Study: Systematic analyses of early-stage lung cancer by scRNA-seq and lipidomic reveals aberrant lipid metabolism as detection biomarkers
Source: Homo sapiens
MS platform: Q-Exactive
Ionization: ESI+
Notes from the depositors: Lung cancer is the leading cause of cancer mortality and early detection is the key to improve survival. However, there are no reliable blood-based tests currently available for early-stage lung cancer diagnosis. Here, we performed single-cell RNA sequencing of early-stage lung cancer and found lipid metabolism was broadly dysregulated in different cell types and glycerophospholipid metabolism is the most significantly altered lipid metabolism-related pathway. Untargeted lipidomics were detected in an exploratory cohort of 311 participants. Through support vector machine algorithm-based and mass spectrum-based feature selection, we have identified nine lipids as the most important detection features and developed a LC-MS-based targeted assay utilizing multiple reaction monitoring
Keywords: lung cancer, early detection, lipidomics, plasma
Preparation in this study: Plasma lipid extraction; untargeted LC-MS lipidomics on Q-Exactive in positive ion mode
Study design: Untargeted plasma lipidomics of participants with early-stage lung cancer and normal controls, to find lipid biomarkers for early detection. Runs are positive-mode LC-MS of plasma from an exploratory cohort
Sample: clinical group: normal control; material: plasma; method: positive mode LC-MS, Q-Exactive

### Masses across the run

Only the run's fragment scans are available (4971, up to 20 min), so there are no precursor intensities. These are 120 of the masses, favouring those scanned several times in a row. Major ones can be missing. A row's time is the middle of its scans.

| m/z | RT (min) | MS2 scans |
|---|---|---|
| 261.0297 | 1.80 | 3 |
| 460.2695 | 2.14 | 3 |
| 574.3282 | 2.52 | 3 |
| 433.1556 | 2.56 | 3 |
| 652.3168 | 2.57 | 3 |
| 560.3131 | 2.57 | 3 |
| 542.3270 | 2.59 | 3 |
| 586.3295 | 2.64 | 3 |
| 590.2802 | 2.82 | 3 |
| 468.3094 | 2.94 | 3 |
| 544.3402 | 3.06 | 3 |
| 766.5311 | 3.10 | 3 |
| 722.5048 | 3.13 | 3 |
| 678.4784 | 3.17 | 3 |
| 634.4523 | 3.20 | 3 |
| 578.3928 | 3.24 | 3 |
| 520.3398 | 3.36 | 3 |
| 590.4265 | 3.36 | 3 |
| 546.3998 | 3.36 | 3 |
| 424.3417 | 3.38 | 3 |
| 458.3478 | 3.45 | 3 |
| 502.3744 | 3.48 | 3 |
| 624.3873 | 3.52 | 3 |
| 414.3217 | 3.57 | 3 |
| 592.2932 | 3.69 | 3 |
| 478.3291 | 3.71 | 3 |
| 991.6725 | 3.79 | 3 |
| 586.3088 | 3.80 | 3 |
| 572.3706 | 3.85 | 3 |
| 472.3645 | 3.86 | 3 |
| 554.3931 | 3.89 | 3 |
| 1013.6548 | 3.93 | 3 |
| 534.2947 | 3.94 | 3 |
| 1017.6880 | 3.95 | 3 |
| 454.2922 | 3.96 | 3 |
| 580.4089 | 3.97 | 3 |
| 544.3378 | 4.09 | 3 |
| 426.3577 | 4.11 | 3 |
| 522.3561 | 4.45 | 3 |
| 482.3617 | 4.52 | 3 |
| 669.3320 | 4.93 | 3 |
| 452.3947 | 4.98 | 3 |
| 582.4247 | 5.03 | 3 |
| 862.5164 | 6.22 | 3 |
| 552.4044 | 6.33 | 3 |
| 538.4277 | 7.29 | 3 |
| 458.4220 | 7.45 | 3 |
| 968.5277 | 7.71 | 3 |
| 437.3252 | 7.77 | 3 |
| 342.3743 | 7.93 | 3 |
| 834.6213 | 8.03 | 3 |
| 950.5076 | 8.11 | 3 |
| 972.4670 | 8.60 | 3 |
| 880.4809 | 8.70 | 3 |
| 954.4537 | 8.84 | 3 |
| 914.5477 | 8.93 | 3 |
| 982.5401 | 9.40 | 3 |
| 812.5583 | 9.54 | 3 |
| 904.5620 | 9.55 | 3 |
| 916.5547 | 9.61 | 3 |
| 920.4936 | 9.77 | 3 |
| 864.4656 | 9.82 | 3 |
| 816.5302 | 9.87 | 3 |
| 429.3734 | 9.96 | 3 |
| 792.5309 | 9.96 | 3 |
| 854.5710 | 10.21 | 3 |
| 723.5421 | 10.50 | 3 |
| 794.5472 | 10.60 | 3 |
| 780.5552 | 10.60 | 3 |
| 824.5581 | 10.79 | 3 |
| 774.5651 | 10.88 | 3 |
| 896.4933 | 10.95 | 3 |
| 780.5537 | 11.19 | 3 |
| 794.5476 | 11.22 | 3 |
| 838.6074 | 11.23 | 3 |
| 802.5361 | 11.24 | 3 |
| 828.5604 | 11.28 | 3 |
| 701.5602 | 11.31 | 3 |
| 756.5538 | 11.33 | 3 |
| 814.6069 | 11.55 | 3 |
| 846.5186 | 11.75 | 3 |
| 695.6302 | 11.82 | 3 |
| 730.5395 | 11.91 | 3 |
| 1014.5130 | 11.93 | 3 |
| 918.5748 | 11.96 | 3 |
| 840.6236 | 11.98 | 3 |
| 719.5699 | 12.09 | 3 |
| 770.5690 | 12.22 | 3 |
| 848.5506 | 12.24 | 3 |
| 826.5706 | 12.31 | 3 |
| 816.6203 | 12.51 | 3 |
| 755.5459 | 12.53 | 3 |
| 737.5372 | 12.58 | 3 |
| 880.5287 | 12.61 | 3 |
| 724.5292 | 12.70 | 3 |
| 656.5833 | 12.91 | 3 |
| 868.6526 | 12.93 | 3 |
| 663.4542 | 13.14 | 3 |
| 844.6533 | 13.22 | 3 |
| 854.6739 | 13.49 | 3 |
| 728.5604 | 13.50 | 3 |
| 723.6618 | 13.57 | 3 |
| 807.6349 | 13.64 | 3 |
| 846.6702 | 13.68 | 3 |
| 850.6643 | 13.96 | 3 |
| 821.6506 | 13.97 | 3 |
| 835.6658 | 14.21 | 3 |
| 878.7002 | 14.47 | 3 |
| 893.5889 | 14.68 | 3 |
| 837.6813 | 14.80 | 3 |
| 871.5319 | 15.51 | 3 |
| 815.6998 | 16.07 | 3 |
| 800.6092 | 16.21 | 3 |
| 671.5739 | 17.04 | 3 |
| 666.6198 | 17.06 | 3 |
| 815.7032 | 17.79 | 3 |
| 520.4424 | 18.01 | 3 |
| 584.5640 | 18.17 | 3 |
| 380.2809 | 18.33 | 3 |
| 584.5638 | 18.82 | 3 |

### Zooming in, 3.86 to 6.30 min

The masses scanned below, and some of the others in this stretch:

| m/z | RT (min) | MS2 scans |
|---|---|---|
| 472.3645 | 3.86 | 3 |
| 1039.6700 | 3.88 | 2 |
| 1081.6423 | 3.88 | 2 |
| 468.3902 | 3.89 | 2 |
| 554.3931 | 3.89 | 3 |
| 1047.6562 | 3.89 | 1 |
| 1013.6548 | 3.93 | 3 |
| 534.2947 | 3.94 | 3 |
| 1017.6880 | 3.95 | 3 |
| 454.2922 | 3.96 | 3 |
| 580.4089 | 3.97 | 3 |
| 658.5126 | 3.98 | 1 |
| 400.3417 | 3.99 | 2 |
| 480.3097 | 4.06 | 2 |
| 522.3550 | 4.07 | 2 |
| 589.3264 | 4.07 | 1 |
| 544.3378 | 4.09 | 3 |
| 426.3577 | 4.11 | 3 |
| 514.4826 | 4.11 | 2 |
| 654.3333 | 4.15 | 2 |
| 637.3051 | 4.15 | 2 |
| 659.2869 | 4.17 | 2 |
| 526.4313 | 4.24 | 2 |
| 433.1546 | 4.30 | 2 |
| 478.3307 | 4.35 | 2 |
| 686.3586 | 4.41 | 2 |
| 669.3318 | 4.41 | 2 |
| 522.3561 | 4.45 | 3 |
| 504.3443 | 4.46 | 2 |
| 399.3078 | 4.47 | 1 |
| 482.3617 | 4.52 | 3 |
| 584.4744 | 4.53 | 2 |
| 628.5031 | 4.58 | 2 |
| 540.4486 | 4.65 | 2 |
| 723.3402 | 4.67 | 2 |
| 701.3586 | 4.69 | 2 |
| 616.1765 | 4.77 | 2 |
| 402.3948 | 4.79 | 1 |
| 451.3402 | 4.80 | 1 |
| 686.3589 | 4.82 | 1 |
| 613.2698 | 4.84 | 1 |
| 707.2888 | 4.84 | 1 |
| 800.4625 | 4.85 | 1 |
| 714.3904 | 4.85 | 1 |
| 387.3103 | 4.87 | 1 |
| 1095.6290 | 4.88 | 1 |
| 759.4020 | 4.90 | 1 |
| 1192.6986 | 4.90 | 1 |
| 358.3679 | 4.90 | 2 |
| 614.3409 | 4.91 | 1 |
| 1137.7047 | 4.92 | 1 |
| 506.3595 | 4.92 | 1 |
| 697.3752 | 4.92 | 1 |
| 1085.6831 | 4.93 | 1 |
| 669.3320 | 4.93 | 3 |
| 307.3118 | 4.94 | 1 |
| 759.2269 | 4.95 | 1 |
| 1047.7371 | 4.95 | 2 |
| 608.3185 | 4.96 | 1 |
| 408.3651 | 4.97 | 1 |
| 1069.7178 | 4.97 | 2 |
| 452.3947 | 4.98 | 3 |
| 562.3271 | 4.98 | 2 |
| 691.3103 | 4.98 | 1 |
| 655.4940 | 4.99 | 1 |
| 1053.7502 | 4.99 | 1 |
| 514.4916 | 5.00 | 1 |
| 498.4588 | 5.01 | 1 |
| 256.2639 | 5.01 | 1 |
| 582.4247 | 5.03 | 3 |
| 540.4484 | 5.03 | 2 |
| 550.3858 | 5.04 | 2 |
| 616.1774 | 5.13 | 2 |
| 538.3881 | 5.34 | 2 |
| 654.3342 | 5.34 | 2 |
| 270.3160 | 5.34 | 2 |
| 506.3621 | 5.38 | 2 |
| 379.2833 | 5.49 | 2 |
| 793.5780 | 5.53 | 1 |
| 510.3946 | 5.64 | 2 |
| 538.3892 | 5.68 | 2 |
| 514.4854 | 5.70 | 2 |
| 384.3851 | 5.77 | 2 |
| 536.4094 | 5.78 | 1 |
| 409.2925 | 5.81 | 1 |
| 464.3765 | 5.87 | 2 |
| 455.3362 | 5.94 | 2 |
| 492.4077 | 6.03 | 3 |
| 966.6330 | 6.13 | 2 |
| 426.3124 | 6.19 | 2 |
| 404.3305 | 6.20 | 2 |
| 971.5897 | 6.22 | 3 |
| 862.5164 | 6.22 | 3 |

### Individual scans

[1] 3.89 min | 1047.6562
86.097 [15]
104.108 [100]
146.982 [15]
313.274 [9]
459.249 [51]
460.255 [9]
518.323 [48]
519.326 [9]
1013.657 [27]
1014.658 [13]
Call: Fragments with one fitting formula: 104.108 C5H14NO+, 86.097 C5H12N+.

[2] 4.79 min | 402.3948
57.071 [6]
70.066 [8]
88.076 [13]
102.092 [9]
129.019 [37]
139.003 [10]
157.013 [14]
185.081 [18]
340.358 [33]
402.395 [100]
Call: Fragments with one fitting formula: 88.076 C4H10NO+, 70.066 C4H8N+, 57.071 C4H9+.

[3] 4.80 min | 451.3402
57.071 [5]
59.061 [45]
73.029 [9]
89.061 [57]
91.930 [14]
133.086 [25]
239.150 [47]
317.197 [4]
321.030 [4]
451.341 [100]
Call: Fragments with one fitting formula: 89.061 C4H9O2+, 73.029 C3H5O2+, 59.061 C2H7N2+, 57.071 C4H9+. Candidate ion formulas, none certain: C22H47N2O7+, score 0.09.

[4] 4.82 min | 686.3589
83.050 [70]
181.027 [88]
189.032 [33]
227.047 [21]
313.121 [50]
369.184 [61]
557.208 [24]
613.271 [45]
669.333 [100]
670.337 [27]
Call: Losses from the precursor: NH3 to 669.333. C34H58NO9P2+; most likely C34H54O9P2 as [M+NH4]+. No structure assigned. Confidence 0.79.

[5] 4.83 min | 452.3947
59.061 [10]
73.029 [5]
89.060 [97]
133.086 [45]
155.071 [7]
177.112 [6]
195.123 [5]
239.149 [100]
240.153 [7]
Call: [M+NH4]+ of C24H50O6; probably CCCCCCCCCCCCCCOCCOCCOCCOCCOCCO or a near isomer. Confidence 0.74. Class: Organooxygen compounds.

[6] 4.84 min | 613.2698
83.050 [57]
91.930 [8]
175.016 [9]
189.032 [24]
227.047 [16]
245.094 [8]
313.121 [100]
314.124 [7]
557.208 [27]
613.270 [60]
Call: Losses from the precursor: C4H8 to 557.208.

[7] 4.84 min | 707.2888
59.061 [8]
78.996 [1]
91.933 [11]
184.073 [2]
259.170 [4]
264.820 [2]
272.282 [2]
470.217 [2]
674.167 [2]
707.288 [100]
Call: Elutes with scan 4, and together they fit one molecule, C34H54O9P2, as [M+NH4]+ there and [M+K]+ here. The ion is then C34H54KO9P2+.

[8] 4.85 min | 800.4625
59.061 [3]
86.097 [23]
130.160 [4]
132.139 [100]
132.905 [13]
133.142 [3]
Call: Fragments with one fitting formula: 132.139 C7H18NO+, 86.097 C5H12N+.

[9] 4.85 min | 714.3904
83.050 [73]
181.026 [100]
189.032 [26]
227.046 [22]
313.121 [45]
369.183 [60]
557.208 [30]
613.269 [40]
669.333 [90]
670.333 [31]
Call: Losses from the precursor: C2H7N to 669.333.

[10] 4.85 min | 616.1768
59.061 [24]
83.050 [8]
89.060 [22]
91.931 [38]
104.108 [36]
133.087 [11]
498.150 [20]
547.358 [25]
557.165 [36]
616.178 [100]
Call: Fragments with one fitting formula: 104.108 C5H14NO+, 89.060 C4H9O2+, 59.061 C2H7N2+.

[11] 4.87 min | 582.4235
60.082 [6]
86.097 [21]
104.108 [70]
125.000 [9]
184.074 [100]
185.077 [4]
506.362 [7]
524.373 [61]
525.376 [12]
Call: Fragments with one fitting formula: 104.108 C5H14NO+, 86.097 C5H12N+, 60.082 C3H10N+.

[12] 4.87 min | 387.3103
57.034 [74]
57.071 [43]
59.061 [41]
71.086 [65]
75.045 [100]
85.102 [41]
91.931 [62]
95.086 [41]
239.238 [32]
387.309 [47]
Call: C22H43O5+; most likely C22H42O5 as [M+H]+. No structure assigned. Confidence 0.82.

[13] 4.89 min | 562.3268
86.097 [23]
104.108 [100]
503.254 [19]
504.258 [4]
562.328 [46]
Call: Losses from the precursor: C3H9N to 503.254. A weak lead: LPC 18:0, C26H54NO7P, [M+K]+. Confidence 0.56.

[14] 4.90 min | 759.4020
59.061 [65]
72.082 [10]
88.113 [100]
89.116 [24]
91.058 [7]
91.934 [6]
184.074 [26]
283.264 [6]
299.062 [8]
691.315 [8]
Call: Fragments with one fitting formula: 88.113 C5H14N+, 72.082 C4H10N+, 59.061 C2H7N2+.

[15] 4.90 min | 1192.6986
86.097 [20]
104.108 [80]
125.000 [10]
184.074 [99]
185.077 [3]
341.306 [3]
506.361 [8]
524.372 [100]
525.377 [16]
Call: Fragments with one fitting formula: 104.108 C5H14NO+, 86.097 C5H12N+.

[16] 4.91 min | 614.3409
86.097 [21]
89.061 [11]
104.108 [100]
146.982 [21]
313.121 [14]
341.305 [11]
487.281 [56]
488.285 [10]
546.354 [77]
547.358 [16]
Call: Fragments with one fitting formula: 104.108 C5H14NO+, 89.061 C4H9O2+, 86.097 C5H12N+.

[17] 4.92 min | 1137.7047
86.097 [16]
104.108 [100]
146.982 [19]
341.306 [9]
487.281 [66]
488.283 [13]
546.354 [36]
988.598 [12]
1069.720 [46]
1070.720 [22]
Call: Fragments with one fitting formula: 104.108 C5H14NO+, 86.097 C5H12N+.

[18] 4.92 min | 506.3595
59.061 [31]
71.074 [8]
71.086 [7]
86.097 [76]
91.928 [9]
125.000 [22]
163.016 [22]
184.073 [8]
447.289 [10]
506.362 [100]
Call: Losses from the precursor: C3H9N to 447.289. Best ion formula, uncertain: C26H53NO6P+. Confidence 0.80. Class: Glycerophospholipids. A better scan would help confirm this.

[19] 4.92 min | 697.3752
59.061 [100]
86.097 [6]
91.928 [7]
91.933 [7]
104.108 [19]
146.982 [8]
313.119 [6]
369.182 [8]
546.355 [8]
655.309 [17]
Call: Fragments with one fitting formula: 104.108 C5H14NO+, 86.097 C5H12N+, 59.061 C2H7N2+.

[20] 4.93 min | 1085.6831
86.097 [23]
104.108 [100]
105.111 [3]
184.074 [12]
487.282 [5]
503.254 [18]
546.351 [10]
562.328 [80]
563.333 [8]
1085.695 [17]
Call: Comes out with scan 13, and together they fit one molecule, C26H54NO7P, as [M+K]+ there and [2M+K]+ here. Going by this scan only: Fragments with one fitting formula: 104.108 C5H14NO+, 86.097 C5H12N+.

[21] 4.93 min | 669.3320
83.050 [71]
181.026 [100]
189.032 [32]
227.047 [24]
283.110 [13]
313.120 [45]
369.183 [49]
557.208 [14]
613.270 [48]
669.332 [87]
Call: Losses from the precursor: C4H8 to 613.270. C34H55O9P2+; most likely C34H54O9P2 as [M+H]+. No structure assigned. Confidence 0.84.
Candidates for C34H54O9P2 [M+H]+, with the chance of each:
- COP(=O)(OCC1(CO)COP(=O)(Oc2ccc(C(C)(C)C)cc2C(C)(C)C)OC1)Oc1ccc(C(C)(C)C)cc1C(C)(C)C (in silico), p=0.19
- something else, p=0.81

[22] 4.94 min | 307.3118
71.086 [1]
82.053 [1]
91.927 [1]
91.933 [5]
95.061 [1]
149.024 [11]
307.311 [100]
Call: Fragments with one fitting formula: 95.061 C5H7N2+, 71.086 C5H11+.

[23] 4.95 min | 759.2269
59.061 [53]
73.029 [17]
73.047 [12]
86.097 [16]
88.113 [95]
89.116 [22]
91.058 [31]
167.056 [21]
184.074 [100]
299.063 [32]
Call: Fragments with one fitting formula: 88.113 C5H14N+, 86.097 C5H12N+, 73.029 C3H5O2+, 59.061 C2H7N2+.

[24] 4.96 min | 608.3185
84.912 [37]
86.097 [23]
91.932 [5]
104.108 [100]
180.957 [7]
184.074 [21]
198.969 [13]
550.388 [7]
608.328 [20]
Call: Best ion formula, uncertain: C28H51NO11P+. Confidence 0.57.
Candidates for C28H50NO11P [M+H]+, with the chance of each:
- 2-(prostaglandin G2)-glycero-3-phosphocholine, CCCCCC(C=CC1C2CC(OO2)C1CC=CCCCC(=O)OC(CO)COP(=O)([O-])OCC[N+](C)(C)C)OO, p=0.27
- something else, p=0.73

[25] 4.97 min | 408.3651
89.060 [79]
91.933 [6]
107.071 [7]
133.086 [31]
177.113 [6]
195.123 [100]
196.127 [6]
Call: [M+NH4]+ of C22H46O5; a weak lead is 2-[2-[2-(2-tetradecoxyethoxy)ethoxy]ethoxy]ethanol, CCCCCCCCCCCCCCOCCOCCOCCOCCO or something close to it. Confidence 0.63. Class: Organooxygen compounds.

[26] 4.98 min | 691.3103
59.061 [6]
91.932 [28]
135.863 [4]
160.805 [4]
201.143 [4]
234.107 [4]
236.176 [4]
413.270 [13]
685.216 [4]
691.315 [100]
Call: Comes out with scan 21, and the two masses fit one molecule, C34H54O9P2, as [M+H]+ there and [M+Na]+ here. That would make the ion C34H54NaO9P2+.

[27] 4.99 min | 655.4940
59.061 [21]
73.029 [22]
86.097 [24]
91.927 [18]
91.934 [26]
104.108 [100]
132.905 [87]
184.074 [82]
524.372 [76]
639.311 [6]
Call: Fragments with one fitting formula: 104.108 C5H14NO+, 86.097 C5H12N+, 73.029 C3H5O2+, 59.061 C2H7N2+.

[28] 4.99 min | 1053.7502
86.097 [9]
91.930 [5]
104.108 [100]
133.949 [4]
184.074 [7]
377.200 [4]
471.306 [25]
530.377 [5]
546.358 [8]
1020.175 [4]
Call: Fragments with one fitting formula: 104.108 C5H14NO+, 86.097 C5H12N+.

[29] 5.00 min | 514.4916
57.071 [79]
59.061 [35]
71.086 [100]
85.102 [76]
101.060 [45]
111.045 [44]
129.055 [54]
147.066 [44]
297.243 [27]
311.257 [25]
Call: Fragments with one fitting formula: 85.102 C6H13+, 71.086 C5H11+, 59.061 C2H7N2+, 57.071 C4H9+.

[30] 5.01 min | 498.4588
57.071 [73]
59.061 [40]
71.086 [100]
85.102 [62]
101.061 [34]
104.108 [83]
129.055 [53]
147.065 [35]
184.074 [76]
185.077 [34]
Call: Fragments with one fitting formula: 104.108 C5H14NO+, 85.102 C6H13+, 71.086 C5H11+, 59.061 C2H7N2+, 57.071 C4H9+.

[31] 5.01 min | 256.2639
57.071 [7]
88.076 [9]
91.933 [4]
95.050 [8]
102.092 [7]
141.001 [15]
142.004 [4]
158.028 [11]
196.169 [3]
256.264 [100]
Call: Best ion formula, uncertain: C16H34NO+.

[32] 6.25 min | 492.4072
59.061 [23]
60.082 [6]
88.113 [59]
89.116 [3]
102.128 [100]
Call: Best ion formula, uncertain: C30H54NO4+. Confidence 0.65.

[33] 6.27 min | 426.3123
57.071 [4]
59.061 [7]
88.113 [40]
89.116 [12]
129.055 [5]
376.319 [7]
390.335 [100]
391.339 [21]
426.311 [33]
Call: Fragments with one fitting formula: 88.113 C5H14N+, 59.061 C2H7N2+.

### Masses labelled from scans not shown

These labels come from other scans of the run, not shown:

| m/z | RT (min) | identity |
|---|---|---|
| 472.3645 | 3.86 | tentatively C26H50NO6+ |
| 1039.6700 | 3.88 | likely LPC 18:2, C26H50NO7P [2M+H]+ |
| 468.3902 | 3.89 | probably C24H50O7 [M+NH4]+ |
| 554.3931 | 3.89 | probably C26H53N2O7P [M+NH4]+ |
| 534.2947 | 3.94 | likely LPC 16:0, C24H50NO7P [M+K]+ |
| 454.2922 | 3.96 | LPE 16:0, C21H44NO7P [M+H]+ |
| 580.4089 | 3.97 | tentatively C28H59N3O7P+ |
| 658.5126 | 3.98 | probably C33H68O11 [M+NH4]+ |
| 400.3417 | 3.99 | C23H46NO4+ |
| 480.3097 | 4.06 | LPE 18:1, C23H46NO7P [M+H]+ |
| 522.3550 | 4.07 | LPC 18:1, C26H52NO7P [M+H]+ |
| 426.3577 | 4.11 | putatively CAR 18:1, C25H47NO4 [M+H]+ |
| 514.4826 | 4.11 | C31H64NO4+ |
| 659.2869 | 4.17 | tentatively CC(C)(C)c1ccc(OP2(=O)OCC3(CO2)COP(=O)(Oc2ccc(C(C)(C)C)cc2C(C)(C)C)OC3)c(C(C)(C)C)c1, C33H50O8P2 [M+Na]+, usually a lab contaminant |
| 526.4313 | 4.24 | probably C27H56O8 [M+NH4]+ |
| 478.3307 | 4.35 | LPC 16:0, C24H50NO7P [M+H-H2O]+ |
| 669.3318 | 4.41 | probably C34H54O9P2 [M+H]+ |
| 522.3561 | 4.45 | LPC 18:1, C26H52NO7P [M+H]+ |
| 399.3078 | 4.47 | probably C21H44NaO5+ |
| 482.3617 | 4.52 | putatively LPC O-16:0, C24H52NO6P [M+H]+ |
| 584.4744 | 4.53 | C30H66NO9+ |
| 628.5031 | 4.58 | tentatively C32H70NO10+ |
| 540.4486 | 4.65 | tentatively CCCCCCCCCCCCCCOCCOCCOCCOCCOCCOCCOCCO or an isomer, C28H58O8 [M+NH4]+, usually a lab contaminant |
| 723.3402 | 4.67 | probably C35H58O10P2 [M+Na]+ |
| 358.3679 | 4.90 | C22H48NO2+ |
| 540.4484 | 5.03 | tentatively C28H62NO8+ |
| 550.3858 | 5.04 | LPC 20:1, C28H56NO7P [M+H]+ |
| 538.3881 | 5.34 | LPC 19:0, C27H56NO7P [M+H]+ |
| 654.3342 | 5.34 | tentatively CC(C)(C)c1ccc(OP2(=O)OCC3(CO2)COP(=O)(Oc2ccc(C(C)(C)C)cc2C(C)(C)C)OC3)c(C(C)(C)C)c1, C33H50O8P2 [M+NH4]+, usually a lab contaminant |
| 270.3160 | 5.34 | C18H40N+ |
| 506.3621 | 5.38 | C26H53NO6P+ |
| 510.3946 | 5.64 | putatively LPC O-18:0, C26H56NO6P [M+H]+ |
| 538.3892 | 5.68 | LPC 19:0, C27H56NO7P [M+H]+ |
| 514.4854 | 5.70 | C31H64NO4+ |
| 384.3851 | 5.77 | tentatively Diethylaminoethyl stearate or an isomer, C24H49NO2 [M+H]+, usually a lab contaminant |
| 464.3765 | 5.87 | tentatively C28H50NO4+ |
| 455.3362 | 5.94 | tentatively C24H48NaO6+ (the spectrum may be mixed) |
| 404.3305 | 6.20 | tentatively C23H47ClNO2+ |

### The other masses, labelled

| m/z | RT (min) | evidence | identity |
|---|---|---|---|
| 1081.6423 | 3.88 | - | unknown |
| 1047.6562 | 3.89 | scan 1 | unknown |
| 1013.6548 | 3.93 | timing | probably [2M+Na]+ of the molecule that gives 534.2947 (likely LPC 16:0) |
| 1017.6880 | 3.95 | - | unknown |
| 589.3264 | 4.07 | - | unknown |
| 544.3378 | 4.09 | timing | probably [M+Na]+ of the molecule that gives 522.3550 (LPC 18:1) |
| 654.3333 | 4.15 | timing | probably [M+NH4]+ of the molecule that gives 659.2869 (C33H50O8P2), usually a lab contaminant |
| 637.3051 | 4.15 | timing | probably [M+H]+ of the molecule that gives 659.2869 (C33H50O8P2), usually a lab contaminant |
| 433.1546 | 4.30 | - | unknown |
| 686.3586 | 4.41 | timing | probably [M+NH4]+ of the molecule that gives 669.3318 (C34H54O9P2) |
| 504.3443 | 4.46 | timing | probably [M+Na]+ of the molecule that gives 482.3617 (putatively LPC O-16:0) |
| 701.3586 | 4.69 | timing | probably [M+H]+ of the molecule that gives 723.3402 (C35H58O10P2) |
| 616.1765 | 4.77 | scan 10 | unknown |
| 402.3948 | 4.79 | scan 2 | unknown |
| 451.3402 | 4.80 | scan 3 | unknown |
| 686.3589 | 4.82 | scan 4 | probably C34H54O9P2 [M+NH4]+ |
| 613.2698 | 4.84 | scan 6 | unknown |
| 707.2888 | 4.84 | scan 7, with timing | probably [M+K]+ of the molecule that gives 686.3589 (C34H54O9P2) |
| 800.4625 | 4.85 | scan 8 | unknown |
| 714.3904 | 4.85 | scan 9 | unknown |
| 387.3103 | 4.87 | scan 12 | probably C22H42O5 [M+H]+ |
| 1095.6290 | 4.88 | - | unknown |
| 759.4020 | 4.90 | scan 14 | unknown |
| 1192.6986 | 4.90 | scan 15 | unknown |
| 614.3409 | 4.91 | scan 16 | unknown |
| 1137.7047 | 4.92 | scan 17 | unknown |
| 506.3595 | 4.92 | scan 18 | tentatively C26H53NO6P+ |
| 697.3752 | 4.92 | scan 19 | unknown |
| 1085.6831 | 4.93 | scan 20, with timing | probably [2M+K]+ of the molecule that gives 562.3271 (tentatively LPC 18:0) |
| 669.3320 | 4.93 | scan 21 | probably C34H54O9P2 [M+H]+ |
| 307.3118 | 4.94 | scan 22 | unknown |
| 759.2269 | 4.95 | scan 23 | unknown |
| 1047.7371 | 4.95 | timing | probably [2M+H]+ of the molecule that gives 562.3271 (tentatively LPC 18:0) |
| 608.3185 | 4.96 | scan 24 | tentatively C28H51NO11P+ |
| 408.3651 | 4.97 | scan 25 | tentatively 2-[2-[2-(2-tetradecoxyethoxy)ethoxy]ethoxy]ethanol or an isomer, C22H46O5 [M+NH4]+, usually a lab contaminant |
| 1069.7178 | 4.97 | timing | probably [2M+Na]+ of the molecule that gives 562.3271 (tentatively LPC 18:0) |
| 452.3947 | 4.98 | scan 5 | likely CCCCCCCCCCCCCCOCCOCCOCCOCCOCCO or an isomer, C24H50O6 [M+NH4]+, usually a lab contaminant |
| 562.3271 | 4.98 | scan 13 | tentatively LPC 18:0, C26H54NO7P [M+K]+ |
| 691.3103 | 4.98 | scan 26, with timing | probably [M+Na]+ of the molecule that gives 669.3320 (C34H54O9P2) |
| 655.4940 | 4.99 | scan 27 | unknown |
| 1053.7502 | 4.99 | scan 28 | unknown |
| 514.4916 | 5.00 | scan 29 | unknown |
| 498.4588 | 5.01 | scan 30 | unknown |
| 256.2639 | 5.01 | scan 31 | tentatively C16H34NO+ |
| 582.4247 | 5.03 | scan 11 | unknown |
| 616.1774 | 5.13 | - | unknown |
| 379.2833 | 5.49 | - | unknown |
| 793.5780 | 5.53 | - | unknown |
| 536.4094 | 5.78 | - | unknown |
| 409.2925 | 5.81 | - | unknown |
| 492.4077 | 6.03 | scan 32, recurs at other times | tentatively C30H54NO4+ (perhaps background, or a peak's tail) |
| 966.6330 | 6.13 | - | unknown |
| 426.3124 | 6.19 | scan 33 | unknown |
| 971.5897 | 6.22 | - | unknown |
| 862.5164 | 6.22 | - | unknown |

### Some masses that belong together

- At 3.94 min, 2 masses probably come from one molecule, likely LPC 16:0 (C24H50NO7P): 534.2947 [M+K]+ and 1013.6548 [2M+Na]+.
- At 4.07 min, 2 masses probably come from one molecule, LPC 18:1 (C26H52NO7P): 522.3550 [M+H]+ and 544.3378 [M+Na]+.
- At 4.17 min, 3 masses probably come from one molecule, tentatively CC(C)(C)c1ccc(OP2(=O)OCC3(CO2)COP(=O)(Oc2ccc(C(C)(C)C)cc2C(C)(C)C)OC3)c(C(C)(C)C)c1 (C33H50O8P2), usually a lab contaminant: 659.2869 [M+Na]+, 637.3051 [M+H]+ and 654.3333 [M+NH4]+.
- At 4.41 min, 2 masses probably come from one molecule, C34H54O9P2: 669.3318 [M+H]+ and 686.3586 [M+NH4]+.
- At 4.52 min, 2 masses probably come from one molecule, putatively LPC O-16:0 (C24H52NO6P): 482.3617 [M+H]+ and 504.3443 [M+Na]+.
- At 4.67 min, 2 masses probably come from one molecule, C35H58O10P2: 723.3402 [M+Na]+ and 701.3586 [M+H]+.
- At 4.82 min, 2 masses probably come from one molecule, C34H54O9P2: 686.3589 [M+NH4]+ and 707.2888 [M+K]+.
- At 4.93 min, 2 masses probably come from one molecule, C34H54O9P2: 669.3320 [M+H]+ and 691.3103 [M+Na]+.
- At 4.98 min, 4 masses probably come from one molecule, tentatively LPC 18:0 (C26H54NO7P): 562.3271 [M+K]+, 1047.7371 [2M+H]+, 1069.7178 [2M+Na]+ and 1085.6831 [2M+K]+.